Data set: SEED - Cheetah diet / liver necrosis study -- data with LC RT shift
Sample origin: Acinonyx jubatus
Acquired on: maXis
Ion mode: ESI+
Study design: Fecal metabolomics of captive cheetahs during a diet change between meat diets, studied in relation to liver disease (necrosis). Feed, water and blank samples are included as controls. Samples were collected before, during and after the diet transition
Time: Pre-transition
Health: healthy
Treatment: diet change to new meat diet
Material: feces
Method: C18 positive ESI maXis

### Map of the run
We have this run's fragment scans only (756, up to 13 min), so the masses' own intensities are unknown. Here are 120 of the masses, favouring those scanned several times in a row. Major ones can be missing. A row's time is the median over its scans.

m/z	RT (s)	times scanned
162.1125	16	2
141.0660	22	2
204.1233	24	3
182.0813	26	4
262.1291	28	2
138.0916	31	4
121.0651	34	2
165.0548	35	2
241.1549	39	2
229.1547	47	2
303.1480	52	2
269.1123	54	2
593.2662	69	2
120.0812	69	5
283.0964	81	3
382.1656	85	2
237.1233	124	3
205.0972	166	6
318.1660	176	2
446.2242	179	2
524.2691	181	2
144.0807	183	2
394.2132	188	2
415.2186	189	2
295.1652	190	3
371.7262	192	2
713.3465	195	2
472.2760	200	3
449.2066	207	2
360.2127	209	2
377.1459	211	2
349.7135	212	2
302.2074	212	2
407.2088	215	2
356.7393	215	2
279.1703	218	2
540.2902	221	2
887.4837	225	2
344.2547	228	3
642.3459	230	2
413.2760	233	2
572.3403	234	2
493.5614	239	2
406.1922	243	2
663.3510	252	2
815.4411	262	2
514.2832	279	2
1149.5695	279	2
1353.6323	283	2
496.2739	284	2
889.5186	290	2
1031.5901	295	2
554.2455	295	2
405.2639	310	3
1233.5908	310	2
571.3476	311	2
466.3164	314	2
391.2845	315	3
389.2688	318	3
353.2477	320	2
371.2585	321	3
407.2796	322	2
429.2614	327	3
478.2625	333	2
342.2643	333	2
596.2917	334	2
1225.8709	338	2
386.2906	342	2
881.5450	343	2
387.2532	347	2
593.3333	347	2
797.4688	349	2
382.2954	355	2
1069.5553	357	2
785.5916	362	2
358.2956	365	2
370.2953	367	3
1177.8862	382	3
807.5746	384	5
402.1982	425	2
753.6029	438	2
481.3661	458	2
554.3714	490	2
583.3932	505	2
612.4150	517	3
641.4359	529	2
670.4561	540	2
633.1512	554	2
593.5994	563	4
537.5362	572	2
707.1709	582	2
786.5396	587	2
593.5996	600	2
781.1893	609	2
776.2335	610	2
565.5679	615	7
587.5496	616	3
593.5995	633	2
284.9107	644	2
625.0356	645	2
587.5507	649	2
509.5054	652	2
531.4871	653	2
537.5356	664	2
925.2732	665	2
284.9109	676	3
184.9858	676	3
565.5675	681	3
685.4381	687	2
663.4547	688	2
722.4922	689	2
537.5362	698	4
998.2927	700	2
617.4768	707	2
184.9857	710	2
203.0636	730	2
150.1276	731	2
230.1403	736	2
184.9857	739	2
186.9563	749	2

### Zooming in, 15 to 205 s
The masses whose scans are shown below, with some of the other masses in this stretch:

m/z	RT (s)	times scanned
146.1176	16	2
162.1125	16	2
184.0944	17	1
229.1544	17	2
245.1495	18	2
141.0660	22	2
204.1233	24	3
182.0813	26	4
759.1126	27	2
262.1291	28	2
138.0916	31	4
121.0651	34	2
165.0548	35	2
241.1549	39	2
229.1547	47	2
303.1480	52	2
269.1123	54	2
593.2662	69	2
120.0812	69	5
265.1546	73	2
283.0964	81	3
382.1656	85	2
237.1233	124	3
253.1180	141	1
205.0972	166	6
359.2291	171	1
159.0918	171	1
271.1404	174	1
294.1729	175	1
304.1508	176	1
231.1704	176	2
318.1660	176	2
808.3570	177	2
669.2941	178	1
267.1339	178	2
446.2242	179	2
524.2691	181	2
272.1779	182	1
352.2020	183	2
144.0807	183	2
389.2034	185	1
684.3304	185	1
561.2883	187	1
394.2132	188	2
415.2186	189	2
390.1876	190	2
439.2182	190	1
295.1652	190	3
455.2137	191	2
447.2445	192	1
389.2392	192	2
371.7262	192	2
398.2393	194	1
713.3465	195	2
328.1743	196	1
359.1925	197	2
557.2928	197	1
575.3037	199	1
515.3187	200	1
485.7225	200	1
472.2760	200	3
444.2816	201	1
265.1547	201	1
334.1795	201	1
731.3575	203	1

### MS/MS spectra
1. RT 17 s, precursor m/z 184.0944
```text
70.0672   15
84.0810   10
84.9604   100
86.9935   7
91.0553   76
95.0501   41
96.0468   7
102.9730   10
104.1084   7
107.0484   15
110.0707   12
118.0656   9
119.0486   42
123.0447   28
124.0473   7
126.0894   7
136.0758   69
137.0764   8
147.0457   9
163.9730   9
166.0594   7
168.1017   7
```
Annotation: Composition C7H15NNaO3+; not identified further. Another ion of the same compound would help confirm this. Some main peaks are unassigned, so the spectrum may be mixed.

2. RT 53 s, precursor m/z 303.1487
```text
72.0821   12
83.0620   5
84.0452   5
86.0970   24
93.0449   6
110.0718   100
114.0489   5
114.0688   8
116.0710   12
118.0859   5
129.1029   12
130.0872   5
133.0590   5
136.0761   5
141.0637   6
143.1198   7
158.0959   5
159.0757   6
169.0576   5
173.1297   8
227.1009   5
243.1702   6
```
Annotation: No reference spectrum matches. Ranked ion formulas (unconfirmed): C12H23N4O3S+ 0.15. By mass alone: 129.1029 C6H13N2O+, 116.0710 C5H10NO2+, 110.0718 C5H8N3+, 93.0449 C5H5N2+, 86.0970 C5H12N+.

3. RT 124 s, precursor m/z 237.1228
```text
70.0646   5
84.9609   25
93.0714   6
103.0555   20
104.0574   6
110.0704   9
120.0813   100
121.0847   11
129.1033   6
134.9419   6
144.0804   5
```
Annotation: Likely formula C12H16N2O3 ([M+H]+, ion C12H17N2O3+). This scan alone may not settle the call.
Peaks:
70.0646 = C4H8N+
120.0813 = C8H10N+
129.1033 = C6H13N2O+
144.0804 = C10H10N+ (C2H7NO3 lost)

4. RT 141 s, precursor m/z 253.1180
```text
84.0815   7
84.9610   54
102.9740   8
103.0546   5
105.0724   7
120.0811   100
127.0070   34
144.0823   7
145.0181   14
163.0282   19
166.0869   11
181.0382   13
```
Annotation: [M+H]+ of C12H16N2O4; a weak lead is Ser-phe, NC(CO)C(=O)NC(Cc1ccccc1)C(=O)O or something close to it. Class: Carboxylic acids and derivatives.
Chance of each structure for C12H16N2O4 [M+H]+:
Ser-phe, NC(CO)C(=O)NC(Cc1ccccc1)C(=O)O: 0.08
H-Phe-Ser-OH, NC(Cc1ccccc1)C(=O)NC(CO)C(=O)O: 0.05
not listed: 0.87
Peaks:
84.0815 = C5H10N+
103.0546 = C8H7+
120.0811 = C8H10N+
166.0869 = C9H12NO2+ (C3H5NO2 lost)
181.0382 = C8H7NO4+•

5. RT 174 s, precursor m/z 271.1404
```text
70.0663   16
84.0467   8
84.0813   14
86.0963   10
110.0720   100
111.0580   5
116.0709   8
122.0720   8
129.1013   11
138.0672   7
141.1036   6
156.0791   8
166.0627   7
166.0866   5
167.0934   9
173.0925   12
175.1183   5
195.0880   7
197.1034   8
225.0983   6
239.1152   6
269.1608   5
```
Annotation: Likely formula C11H18N4O4 ([M+H]+, ion C11H19N4O4+).
Peaks:
84.0813 = C5H10N+
86.0963 = C5H12N+
110.0720 = C5H8N3+
116.0709 = C5H10NO2+
122.0720 = C6H8N3+
138.0672 = C6H8N3O+
166.0866 = C9H12NO2+
167.0934 = C7H11N4O+
173.0925 = C7H13N2O3+ (C4H6N2O lost)
175.1183 = C6H15N4O2+ (C5H4O2 lost)
195.0880 = C8H11N4O2+ (C3H8O2 lost)
197.1034 = C8H13N4O2+ (C3H6O2 lost)
225.0983 = C9H13N4O3+ (C2H6O lost)

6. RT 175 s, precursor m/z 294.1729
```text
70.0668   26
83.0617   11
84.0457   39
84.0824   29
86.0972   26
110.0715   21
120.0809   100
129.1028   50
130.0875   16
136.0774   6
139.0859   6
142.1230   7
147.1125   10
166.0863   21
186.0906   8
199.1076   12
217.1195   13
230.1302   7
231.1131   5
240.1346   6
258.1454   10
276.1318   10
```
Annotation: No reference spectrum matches. No formula scored well. By mass alone: 142.1230 C8H16NO+, 120.0809 C8H10N+, 110.0715 C5H8N3+.

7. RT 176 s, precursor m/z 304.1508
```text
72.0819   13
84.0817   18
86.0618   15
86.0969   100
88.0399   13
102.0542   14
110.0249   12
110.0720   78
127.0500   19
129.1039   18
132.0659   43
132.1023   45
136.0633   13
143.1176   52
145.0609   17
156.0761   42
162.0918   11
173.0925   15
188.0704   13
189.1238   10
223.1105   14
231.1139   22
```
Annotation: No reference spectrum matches. No formula scored well. By mass alone: 173.0925 C7H13N2O3+, 145.0609 C5H9N2O3+, 143.1176 C7H15N2O+, 132.1023 C6H14NO2+, 132.0659 C5H10NO3+, 127.0500 C5H7N2O2+, 86.0969 C5H12N+.

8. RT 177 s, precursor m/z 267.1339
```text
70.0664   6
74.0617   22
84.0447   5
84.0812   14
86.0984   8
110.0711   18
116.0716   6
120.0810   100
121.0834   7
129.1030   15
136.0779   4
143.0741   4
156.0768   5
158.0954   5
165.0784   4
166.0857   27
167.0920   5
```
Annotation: [M+H]+ of C13H18N2O4; a weak lead is H-Thr-Phe-OH, CC(O)C(N)C(=O)NC(Cc1ccccc1)C(=O)O or something close to it.
Chance of each structure for C13H18N2O4 [M+H]+:
H-Thr-Phe-OH, CC(O)C(N)C(=O)NC(Cc1ccccc1)C(=O)O: 0.21
not listed: 0.79
Peaks:
84.0447 = C4H6NO+
84.0812 = C5H10N+
116.0716 = C5H10NO2+
120.0810 = C8H10N+
129.1030 = C6H13N2O+
166.0857 = C9H12NO2+

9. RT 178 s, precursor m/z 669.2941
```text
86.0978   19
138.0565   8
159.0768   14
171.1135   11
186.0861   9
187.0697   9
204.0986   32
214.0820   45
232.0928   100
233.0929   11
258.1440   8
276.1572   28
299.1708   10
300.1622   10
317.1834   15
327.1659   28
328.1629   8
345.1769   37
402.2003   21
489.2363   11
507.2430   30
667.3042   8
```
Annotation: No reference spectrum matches. No formula scored well. Precursor loses C6H10O5 to 507.2430. By mass alone: 171.1135 C8H15N2O2+, 159.0768 C6H11N2O3+.

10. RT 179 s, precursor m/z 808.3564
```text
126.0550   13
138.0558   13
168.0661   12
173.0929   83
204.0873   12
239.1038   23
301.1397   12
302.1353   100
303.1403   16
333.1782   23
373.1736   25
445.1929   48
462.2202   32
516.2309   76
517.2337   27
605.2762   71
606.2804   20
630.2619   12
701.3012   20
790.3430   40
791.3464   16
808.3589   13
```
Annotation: [M+H]+ of C32H53N7O17; a weak lead is CC(=O)NC1C(O)OC(CO)C(O)C1OC(C)C(=O)NC(C)C(=O)NC(CCC(=O)NC(CCCC(N)C(=O)O)C(=O)NC(C)C(=O)NC(C)C(=O)O)C(=O)O or something close to it. Class: Polypeptides.
Peaks:
126.0550 = C6H8NO2+
138.0558 = C7H8NO2+
168.0661 = C8H10NO3+
173.0929 = C7H13N2O3+
301.1397 = C13H21N2O6+
302.1353 = C12H20N3O6+
333.1782 = C13H25N4O6+
373.1736 = C17H27NO8+•
462.2202 = C18H32N5O9+
605.2762 = C23H45N2O16+
808.3589 = C32H54N7O17+ precursor

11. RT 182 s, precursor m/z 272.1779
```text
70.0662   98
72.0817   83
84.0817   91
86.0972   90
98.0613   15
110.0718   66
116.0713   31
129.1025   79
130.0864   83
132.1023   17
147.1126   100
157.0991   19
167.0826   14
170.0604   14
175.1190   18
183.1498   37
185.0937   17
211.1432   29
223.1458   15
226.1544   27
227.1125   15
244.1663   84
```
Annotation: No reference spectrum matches. No formula scored well. By mass alone: 129.1025 C6H13N2O+, 110.0718 C5H8N3+.

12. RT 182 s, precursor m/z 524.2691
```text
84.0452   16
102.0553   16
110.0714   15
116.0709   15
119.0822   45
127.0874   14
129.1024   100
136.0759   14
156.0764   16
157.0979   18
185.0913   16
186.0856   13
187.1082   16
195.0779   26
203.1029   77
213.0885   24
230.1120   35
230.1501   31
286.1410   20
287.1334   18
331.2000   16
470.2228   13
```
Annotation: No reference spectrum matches. No formula scored well. By mass alone: 157.0979 C7H13N2O2+, 136.0759 C8H10NO+, 129.1024 C6H13N2O+, 116.0709 C5H10NO2+, 110.0714 C5H8N3+, 102.0553 C4H8NO2+.

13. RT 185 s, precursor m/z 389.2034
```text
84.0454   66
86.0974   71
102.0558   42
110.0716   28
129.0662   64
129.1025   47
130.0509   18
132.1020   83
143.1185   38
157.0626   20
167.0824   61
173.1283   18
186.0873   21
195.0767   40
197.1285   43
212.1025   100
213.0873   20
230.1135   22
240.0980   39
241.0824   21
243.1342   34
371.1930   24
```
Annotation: Likely formula C16H28N4O7 ([M+H]+, ion C16H29N4O7+). This scan alone may not settle the call.
Chance of each structure for C16H28N4O7 [M+H]+:
Glu-Gln-Leu, CC(C)CC(NC(=O)C(CCC(N)=O)NC(=O)C(N)CCC(=O)O)C(=O)O: 0.15
Gln-Glu-Ile, CCC(C)C(NC(=O)C(CCC(=O)O)NC(=O)C(N)CCC(N)=O)C(=O)O: 0.05
Gln-Glu-Leu, CC(C)CC(NC(=O)C(CCC(=O)O)NC(=O)C(N)CCC(N)=O)C(=O)O: 0.04
Glu-Gln-Ile, CCC(C)C(NC(=O)C(CCC(N)=O)NC(=O)C(N)CCC(=O)O)C(=O)O: 0.03
not listed: 0.73
Peaks:
84.0454 = C4H6NO+
86.0974 = C5H12N+
102.0558 = C4H8NO2+
110.0716 = C5H8N3+
129.0662 = C5H9N2O2+
129.1025 = C6H13N2O+
130.0509 = C5H8NO3+
132.1020 = C6H14NO2+
143.1185 = C7H15N2O+
167.0824 = C8H11N2O2+
173.1283 = C8H17N2O2+
186.0873 = C7H12N3O3+
195.0767 = C9H11N2O3+
197.1285 = C10H17N2O2+
212.1025 = C9H14N3O3+
213.0873 = C9H13N2O4+
230.1135 = C9H16N3O4+
240.0980 = C10H14N3O4+
241.0824 = C10H13N2O5+
243.1342 = C11H19N2O4+
371.1930 = C16H27N4O6+ (H2O lost)

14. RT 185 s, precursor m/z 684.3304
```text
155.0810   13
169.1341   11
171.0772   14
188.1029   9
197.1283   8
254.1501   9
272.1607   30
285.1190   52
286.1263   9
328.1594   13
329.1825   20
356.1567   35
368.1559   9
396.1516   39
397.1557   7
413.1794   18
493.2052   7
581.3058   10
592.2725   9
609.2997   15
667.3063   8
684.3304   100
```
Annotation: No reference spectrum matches. No formula scored well. Precursor loses C2H5NO2 to 609.2997. By mass alone: 169.1341 C9H17N2O+.

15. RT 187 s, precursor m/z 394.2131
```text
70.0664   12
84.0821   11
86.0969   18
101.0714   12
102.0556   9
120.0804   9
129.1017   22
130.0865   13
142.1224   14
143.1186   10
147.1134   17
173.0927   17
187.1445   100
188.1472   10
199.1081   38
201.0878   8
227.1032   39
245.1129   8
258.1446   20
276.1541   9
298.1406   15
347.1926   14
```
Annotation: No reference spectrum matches. No formula scored well. By mass alone: 173.0927 C7H13N2O3+, 147.1134 C6H15N2O2+, 142.1224 C8H16NO+, 130.0865 C6H12NO2+, 101.0714 C4H9N2O+, 86.0969 C5H12N+.

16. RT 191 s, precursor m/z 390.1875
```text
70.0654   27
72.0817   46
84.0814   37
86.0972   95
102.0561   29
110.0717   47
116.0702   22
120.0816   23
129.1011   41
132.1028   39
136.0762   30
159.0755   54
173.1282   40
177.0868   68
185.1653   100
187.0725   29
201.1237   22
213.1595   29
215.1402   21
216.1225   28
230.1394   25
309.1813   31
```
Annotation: [M+H]+ of C16H27N3O8; a weak lead is Glu-Glu-Ile, CCC(C)C(NC(=O)C(CCC(=O)O)NC(=O)C(N)CCC(=O)O)C(=O)O or something close to it. This scan alone may not settle the call.
Peaks:
70.0654 = C4H8N+
72.0817 = C4H10N+
84.0814 = C5H10N+
86.0972 = C5H12N+
102.0561 = C4H8NO2+
110.0717 = C5H8N3+
116.0702 = C5H10NO2+
120.0816 = C8H10N+
132.1028 = C6H14NO2+
136.0762 = C8H10NO+
173.1282 = C8H17N2O2+
177.0868 = C6H13N2O4+
185.1653 = C10H21N2O+
187.0725 = C7H11N2O4+
201.1237 = C9H17N2O3+
213.1595 = C11H21N2O2+
215.1402 = C10H19N2O3+
216.1225 = C10H18NO4+
230.1394 = C11H20NO4+

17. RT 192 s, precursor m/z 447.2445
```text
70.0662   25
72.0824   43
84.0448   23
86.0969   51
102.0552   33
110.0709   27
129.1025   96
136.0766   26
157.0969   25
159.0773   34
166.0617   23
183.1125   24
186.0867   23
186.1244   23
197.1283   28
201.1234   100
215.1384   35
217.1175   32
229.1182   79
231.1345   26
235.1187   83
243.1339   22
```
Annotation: Ion formula probably C19H35N4O8+. Another ion of the same compound would help confirm this.
Peaks:
70.0662 = C4H8N+
84.0448 = C4H6NO+
86.0969 = C5H12N+
102.0552 = C4H8NO2+
110.0709 = C5H8N3+
129.1025 = C6H13N2O+
136.0766 = C8H10NO+
157.0969 = C7H13N2O2+
159.0773 = C6H11N2O3+
166.0617 = C7H8N3O2+
183.1125 = C9H15N2O2+
186.0867 = C7H12N3O3+
186.1244 = C8H16N3O2+
197.1283 = C10H17N2O2+
201.1234 = C9H17N2O3+
215.1384 = C10H19N2O3+
229.1182 = C10H17N2O4+
231.1345 = C10H19N2O4+
243.1339 = C11H19N2O4+

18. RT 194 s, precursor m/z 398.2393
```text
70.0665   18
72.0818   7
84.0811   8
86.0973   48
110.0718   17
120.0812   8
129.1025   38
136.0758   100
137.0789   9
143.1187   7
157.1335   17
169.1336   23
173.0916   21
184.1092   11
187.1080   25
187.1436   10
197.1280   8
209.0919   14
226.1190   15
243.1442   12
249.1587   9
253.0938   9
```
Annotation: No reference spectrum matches. No formula scored well. By mass alone: 169.1336 C9H17N2O+, 157.1335 C8H17N2O+, 136.0758 C8H10NO+, 129.1025 C6H13N2O+, 120.0812 C8H10N+, 110.0718 C5H8N3+, 84.0811 C5H10N+.

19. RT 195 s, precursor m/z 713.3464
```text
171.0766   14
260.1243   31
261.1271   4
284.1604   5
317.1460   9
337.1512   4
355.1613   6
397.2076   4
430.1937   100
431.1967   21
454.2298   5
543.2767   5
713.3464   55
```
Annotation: Ion formula probably C30H49N8O12+. Class: Polypeptides.
Peaks:
171.0766 = C7H11N2O3+
260.1243 = C10H18N3O5+
284.1604 = C13H22N3O4+
317.1460 = C12H21N4O6+
337.1512 = C15H21N4O5+
543.2767 = C23H39N6O9+
713.3464 = C30H49N8O12+ precursor

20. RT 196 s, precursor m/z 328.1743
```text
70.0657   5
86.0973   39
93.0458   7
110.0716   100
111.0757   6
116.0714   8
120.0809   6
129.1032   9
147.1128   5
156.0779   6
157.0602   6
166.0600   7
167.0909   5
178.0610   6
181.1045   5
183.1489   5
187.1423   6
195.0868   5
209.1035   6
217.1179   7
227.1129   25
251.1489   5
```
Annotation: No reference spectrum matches. No formula scored well. By mass alone: 120.0809 C8H10N+, 110.0716 C5H8N3+.

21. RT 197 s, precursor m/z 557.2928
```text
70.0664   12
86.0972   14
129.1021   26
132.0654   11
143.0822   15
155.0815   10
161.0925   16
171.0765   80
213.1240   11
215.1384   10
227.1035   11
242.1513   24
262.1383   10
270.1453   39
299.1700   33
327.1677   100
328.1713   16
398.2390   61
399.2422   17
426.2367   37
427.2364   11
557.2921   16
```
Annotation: Likely formula C24H40N6O9 ([M+H]+, ion C24H41N6O9+). This scan alone may not settle the call.
Peaks:
86.0972 = C5H12N+
129.1021 = C6H13N2O+
132.0654 = C5H10NO3+
143.0822 = C6H11N2O2+
155.0815 = C7H11N2O2+
161.0925 = C6H13N2O3+
171.0765 = C7H11N2O3+
213.1240 = C10H17N2O3+
270.1453 = C12H20N3O4+
299.1700 = C12H27O8+
398.2390 = C17H36NO9+
426.2367 = C21H34N2O7+•
557.2921 = C24H41N6O9+ precursor

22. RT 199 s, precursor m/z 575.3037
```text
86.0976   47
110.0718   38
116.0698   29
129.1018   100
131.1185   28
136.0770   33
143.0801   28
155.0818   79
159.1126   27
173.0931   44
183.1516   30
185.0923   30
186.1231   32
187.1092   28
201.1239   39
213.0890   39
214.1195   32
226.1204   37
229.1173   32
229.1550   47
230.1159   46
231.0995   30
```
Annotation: Likely formula C24H42N6O10 ([M+H]+, ion C24H43N6O10+). Class: Carboxylic acids and derivatives. This scan alone may not settle the call.
Peaks:
110.0718 = C5H8N3+
129.1018 = C6H13N2O+
131.1185 = C6H15N2O+
155.0818 = C7H11N2O2+
159.1126 = C7H15N2O2+
173.0931 = C7H13N2O3+
185.0923 = C8H13N2O3+
186.1231 = C8H16N3O2+
201.1239 = C9H17N2O3+
213.0890 = C10H9N6+
214.1195 = C9H16N3O3+
226.1204 = C12H18O4+•
229.1173 = C8H15N5O3+•
229.1550 = C11H21N2O3+
231.0995 = C10H11N6O+

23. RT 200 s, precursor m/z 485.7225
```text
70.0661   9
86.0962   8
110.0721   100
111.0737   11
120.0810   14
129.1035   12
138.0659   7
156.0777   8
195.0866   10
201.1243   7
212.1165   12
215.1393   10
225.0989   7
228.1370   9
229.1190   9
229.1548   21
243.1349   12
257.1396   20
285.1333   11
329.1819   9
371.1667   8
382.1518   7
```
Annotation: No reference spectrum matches. No formula scored well. By mass alone: 138.0659 C6H8N3O+, 120.0810 C8H10N+, 86.0962 C5H12N+.

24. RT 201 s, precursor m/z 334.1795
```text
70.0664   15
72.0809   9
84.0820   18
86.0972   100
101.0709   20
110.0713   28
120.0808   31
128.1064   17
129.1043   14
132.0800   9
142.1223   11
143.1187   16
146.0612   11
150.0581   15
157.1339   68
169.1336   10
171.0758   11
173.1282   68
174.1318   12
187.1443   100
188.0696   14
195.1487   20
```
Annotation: Likely formula C14H27N3O4S ([M+H]+, ion C14H28N3O4S+). This scan alone may not settle the call.
Chance of each structure for C14H27N3O4S [M+H]+:
Ala-Ile-Met, CCC(C)C(NC(=O)C(C)N)C(=O)NC(CCSC)C(=O)O: 0.29
Ala-Leu-Met, CSCCC(NC(=O)C(CC(C)C)NC(=O)C(C)N)C(=O)O: 0.07
not listed: 0.64
Peaks:
72.0809 = C4H10N+
86.0972 = C5H12N+
101.0709 = C4H9N2O+
110.0713 = C5H8N3+
120.0808 = C8H10N+
128.1064 = C7H14NO+
142.1223 = C8H16NO+
143.1187 = C7H15N2O+
146.0612 = C9H8NO+
150.0581 = C5H12NO2S+
157.1339 = C8H17N2O+
169.1336 = C9H17N2O+
171.0758 = C7H11N2O3+
173.1282 = C8H17N2O2+
187.1443 = C9H19N2O2+
195.1487 = C11H19N2O+

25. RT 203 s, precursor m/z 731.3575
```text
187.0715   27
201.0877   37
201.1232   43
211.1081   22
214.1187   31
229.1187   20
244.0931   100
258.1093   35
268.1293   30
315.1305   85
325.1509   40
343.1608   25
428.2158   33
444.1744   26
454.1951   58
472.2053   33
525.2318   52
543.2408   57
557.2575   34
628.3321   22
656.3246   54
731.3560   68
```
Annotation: Likely formula C30H50N8O13 ([M+H]+, ion C30H51N8O13+). Class: Polypeptides.
Peaks:
187.0715 = C7H11N2O4+
201.1232 = C9H17N2O3+
211.1081 = C10H15N2O3+
214.1187 = C9H16N3O3+
229.1187 = C10H17N2O4+
244.0931 = C9H14N3O5+
268.1293 = C12H18N3O4+
315.1305 = C12H19N4O6+
325.1509 = C14H21N4O5+
472.2053 = C19H30N5O9+
525.2318 = C22H33N6O9+
543.2408 = C22H35N6O10+
557.2575 = C23H37N6O10+
656.3246 = C28H46N7O11+ (C2H5NO2 lost)
731.3560 = C30H51N8O13+ precursor

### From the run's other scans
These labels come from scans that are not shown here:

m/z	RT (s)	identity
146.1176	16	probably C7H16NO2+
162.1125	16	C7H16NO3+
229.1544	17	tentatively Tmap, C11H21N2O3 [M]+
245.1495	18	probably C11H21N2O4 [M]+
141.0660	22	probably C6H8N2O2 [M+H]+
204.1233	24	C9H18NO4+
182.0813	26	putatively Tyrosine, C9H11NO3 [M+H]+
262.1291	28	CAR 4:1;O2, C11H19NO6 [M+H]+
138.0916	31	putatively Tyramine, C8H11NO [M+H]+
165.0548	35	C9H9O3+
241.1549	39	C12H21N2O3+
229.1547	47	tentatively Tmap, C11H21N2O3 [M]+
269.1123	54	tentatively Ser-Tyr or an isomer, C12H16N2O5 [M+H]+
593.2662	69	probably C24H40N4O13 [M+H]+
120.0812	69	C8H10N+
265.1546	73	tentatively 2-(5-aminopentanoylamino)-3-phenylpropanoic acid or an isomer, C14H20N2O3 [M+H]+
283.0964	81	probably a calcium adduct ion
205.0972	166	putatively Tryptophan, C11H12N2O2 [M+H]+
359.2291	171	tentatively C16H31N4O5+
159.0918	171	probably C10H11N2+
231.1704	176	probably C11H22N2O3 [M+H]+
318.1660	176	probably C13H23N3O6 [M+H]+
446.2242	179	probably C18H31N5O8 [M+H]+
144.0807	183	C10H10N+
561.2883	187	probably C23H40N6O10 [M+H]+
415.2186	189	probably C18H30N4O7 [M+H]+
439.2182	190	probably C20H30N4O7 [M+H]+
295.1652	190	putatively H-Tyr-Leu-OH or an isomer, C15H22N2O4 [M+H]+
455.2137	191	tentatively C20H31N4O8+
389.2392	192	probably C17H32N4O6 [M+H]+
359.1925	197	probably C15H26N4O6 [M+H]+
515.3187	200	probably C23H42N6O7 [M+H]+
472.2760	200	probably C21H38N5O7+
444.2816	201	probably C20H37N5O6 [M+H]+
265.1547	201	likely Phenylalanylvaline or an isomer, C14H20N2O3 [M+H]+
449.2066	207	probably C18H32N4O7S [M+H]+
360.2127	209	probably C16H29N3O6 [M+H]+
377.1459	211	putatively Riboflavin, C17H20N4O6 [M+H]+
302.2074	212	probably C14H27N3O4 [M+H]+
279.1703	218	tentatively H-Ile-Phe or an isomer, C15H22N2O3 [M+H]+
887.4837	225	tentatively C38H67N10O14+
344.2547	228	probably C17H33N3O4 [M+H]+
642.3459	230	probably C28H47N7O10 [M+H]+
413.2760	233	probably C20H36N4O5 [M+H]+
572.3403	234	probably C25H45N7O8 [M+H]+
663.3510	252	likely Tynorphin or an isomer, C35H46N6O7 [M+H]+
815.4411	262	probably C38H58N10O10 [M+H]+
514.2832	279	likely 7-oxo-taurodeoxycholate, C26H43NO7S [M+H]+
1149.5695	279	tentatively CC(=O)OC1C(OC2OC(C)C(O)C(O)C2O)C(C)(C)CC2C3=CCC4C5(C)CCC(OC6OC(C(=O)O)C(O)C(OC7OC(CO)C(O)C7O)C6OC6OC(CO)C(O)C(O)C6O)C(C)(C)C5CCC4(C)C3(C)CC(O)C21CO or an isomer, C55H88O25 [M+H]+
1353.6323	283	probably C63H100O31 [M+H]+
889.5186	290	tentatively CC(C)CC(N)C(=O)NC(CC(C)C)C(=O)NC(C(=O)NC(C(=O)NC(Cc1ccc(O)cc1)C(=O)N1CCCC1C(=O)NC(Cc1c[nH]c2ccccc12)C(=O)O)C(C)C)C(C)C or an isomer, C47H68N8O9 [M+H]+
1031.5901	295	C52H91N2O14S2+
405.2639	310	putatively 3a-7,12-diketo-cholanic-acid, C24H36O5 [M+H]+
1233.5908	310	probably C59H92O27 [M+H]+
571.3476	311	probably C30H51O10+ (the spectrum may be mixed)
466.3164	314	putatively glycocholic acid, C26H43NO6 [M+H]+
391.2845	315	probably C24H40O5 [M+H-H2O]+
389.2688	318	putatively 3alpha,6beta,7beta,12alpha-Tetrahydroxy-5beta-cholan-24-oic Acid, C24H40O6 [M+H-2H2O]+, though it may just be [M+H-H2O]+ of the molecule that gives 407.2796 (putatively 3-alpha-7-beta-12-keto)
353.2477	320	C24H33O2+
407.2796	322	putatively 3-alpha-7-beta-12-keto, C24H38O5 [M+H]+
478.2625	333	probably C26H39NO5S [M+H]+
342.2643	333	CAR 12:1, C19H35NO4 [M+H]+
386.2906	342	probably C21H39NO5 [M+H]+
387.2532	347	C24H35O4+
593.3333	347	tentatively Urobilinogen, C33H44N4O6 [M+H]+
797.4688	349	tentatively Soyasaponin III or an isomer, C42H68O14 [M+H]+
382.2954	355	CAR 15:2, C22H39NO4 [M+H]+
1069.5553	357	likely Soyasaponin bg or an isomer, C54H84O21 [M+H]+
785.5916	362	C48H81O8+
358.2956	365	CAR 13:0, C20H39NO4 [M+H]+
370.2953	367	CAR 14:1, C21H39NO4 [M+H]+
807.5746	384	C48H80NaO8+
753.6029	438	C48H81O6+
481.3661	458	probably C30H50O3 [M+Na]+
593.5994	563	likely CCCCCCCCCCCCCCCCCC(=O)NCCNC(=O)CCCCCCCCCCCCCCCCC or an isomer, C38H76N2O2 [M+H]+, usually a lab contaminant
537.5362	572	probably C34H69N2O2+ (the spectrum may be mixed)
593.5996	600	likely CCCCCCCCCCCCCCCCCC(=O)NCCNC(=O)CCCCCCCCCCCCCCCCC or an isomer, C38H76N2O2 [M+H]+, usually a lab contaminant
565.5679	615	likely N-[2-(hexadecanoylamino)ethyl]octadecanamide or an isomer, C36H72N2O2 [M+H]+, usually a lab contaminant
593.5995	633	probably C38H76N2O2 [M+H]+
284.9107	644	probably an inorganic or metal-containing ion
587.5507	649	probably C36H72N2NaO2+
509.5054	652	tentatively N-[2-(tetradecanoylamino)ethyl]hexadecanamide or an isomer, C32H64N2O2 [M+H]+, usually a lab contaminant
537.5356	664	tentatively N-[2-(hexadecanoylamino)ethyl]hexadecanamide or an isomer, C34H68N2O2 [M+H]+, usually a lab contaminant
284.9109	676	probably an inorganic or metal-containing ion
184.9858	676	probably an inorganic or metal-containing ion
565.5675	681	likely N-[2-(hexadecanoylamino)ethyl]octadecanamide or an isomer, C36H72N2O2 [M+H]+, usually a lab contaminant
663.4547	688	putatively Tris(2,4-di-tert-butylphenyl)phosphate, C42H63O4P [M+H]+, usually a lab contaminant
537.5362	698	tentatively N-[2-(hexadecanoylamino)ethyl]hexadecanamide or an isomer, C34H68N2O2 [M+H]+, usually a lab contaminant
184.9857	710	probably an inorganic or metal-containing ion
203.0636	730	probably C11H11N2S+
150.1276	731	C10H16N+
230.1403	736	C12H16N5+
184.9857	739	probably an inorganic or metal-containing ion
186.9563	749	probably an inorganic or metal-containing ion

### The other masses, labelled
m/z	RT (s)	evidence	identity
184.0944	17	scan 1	probably C7H15NNaO3+ (the spectrum may be mixed)
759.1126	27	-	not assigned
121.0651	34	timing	probably [M+H-NH3]+ of the molecule that gives 138.0916 (putatively Tyramine)
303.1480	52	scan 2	not assigned
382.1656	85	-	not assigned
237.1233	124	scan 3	probably C12H16N2O3 [M+H]+
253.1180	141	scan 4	tentatively Ser-phe or an isomer, C12H16N2O4 [M+H]+
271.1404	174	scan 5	probably C11H18N4O4 [M+H]+
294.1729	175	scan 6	not assigned
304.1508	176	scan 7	not assigned
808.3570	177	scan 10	tentatively CC(=O)NC1C(O)OC(CO)C(O)C1OC(C)C(=O)NC(C)C(=O)NC(CCC(=O)NC(CCCC(N)C(=O)O)C(=O)NC(C)C(=O)NC(C)C(=O)O)C(=O)O or an isomer, C32H53N7O17 [M+H]+
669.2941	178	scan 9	not assigned
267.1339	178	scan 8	tentatively H-Thr-Phe-OH or an isomer, C13H18N2O4 [M+H]+
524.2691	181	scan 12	not assigned
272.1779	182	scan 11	not assigned
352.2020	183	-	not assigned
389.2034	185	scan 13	probably C16H28N4O7 [M+H]+
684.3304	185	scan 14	not assigned
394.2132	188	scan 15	not assigned
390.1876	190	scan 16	tentatively Glu-Glu-Ile or an isomer, C16H27N3O8 [M+H]+
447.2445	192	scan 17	tentatively C19H35N4O8+
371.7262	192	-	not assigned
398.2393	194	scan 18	not assigned
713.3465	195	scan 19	tentatively C30H49N8O12+
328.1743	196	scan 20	not assigned
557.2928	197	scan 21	probably C24H40N6O9 [M+H]+
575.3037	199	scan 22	probably C24H42N6O10 [M+H]+
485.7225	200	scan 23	not assigned
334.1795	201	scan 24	probably C14H27N3O4S [M+H]+
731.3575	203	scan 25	probably C30H50N8O13 [M+H]+
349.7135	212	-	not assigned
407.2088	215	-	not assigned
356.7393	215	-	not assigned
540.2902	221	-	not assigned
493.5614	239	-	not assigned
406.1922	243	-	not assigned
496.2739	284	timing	probably [M+H-H2O]+ of the molecule that gives 514.2832 (likely 7-oxo-taurodeoxycholate)
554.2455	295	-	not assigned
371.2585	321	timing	probably [M+H-2H2O]+ of the molecule that gives 407.2796 (putatively 3-alpha-7-beta-12-keto)
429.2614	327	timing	probably [M+Na]+ of the molecule that gives 407.2796 (putatively 3-alpha-7-beta-12-keto)
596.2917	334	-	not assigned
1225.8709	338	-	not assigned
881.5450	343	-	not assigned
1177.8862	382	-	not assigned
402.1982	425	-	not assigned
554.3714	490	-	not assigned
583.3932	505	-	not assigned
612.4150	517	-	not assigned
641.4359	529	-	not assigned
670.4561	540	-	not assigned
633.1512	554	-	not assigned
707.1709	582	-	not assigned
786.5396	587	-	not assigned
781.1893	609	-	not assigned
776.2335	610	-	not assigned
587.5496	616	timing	probably [M+Na]+ of the molecule that gives 565.5679 (likely N-[2-(hexadecanoylamino)ethyl]octadecanamide or an isomer), usually a lab contaminant
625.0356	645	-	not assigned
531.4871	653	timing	probably [M+Na]+ of the molecule that gives 509.5054 (C32H64N2O2), usually a lab contaminant
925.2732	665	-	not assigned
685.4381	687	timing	probably [M+Na]+ of the molecule that gives 663.4547 (putatively Tris(2,4-di-tert-butylphenyl)phosphate), usually a lab contaminant
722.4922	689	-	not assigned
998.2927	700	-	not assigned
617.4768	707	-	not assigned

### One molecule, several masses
- At 31 s, 2 masses probably come from one molecule, putatively Tyramine (C8H11NO): 138.0916 [M+H]+ and 121.0651 [M+H-NH3]+.
- At 279 s, 2 masses probably come from one molecule, likely 7-oxo-taurodeoxycholate (C26H43NO7S): 514.2832 [M+H]+ and 496.2739 [M+H-H2O]+.
- At 322 s, 3 masses probably come from one molecule, putatively 3-alpha-7-beta-12-keto (C24H38O5): 407.2796 [M+H]+, 429.2614 [M+Na]+ and 371.2585 [M+H-2H2O]+.
- At 615 s, 2 masses probably come from one molecule, likely N-[2-(hexadecanoylamino)ethyl]octadecanamide or an isomer (C36H72N2O2), usually a lab contaminant: 565.5679 [M+H]+ and 587.5496 [M+Na]+.
- At 652 s, 2 masses probably come from one molecule, tentatively N-[2-(tetradecanoylamino)ethyl]hexadecanamide or an isomer (C32H64N2O2), usually a lab contaminant: 509.5054 [M+H]+ and 531.4871 [M+Na]+.
- At 688 s, 2 masses probably come from one molecule, putatively Tris(2,4-di-tert-butylphenyl)phosphate (C42H63O4P), usually a lab contaminant: 663.4547 [M+H]+ and 685.4381 [M+Na]+.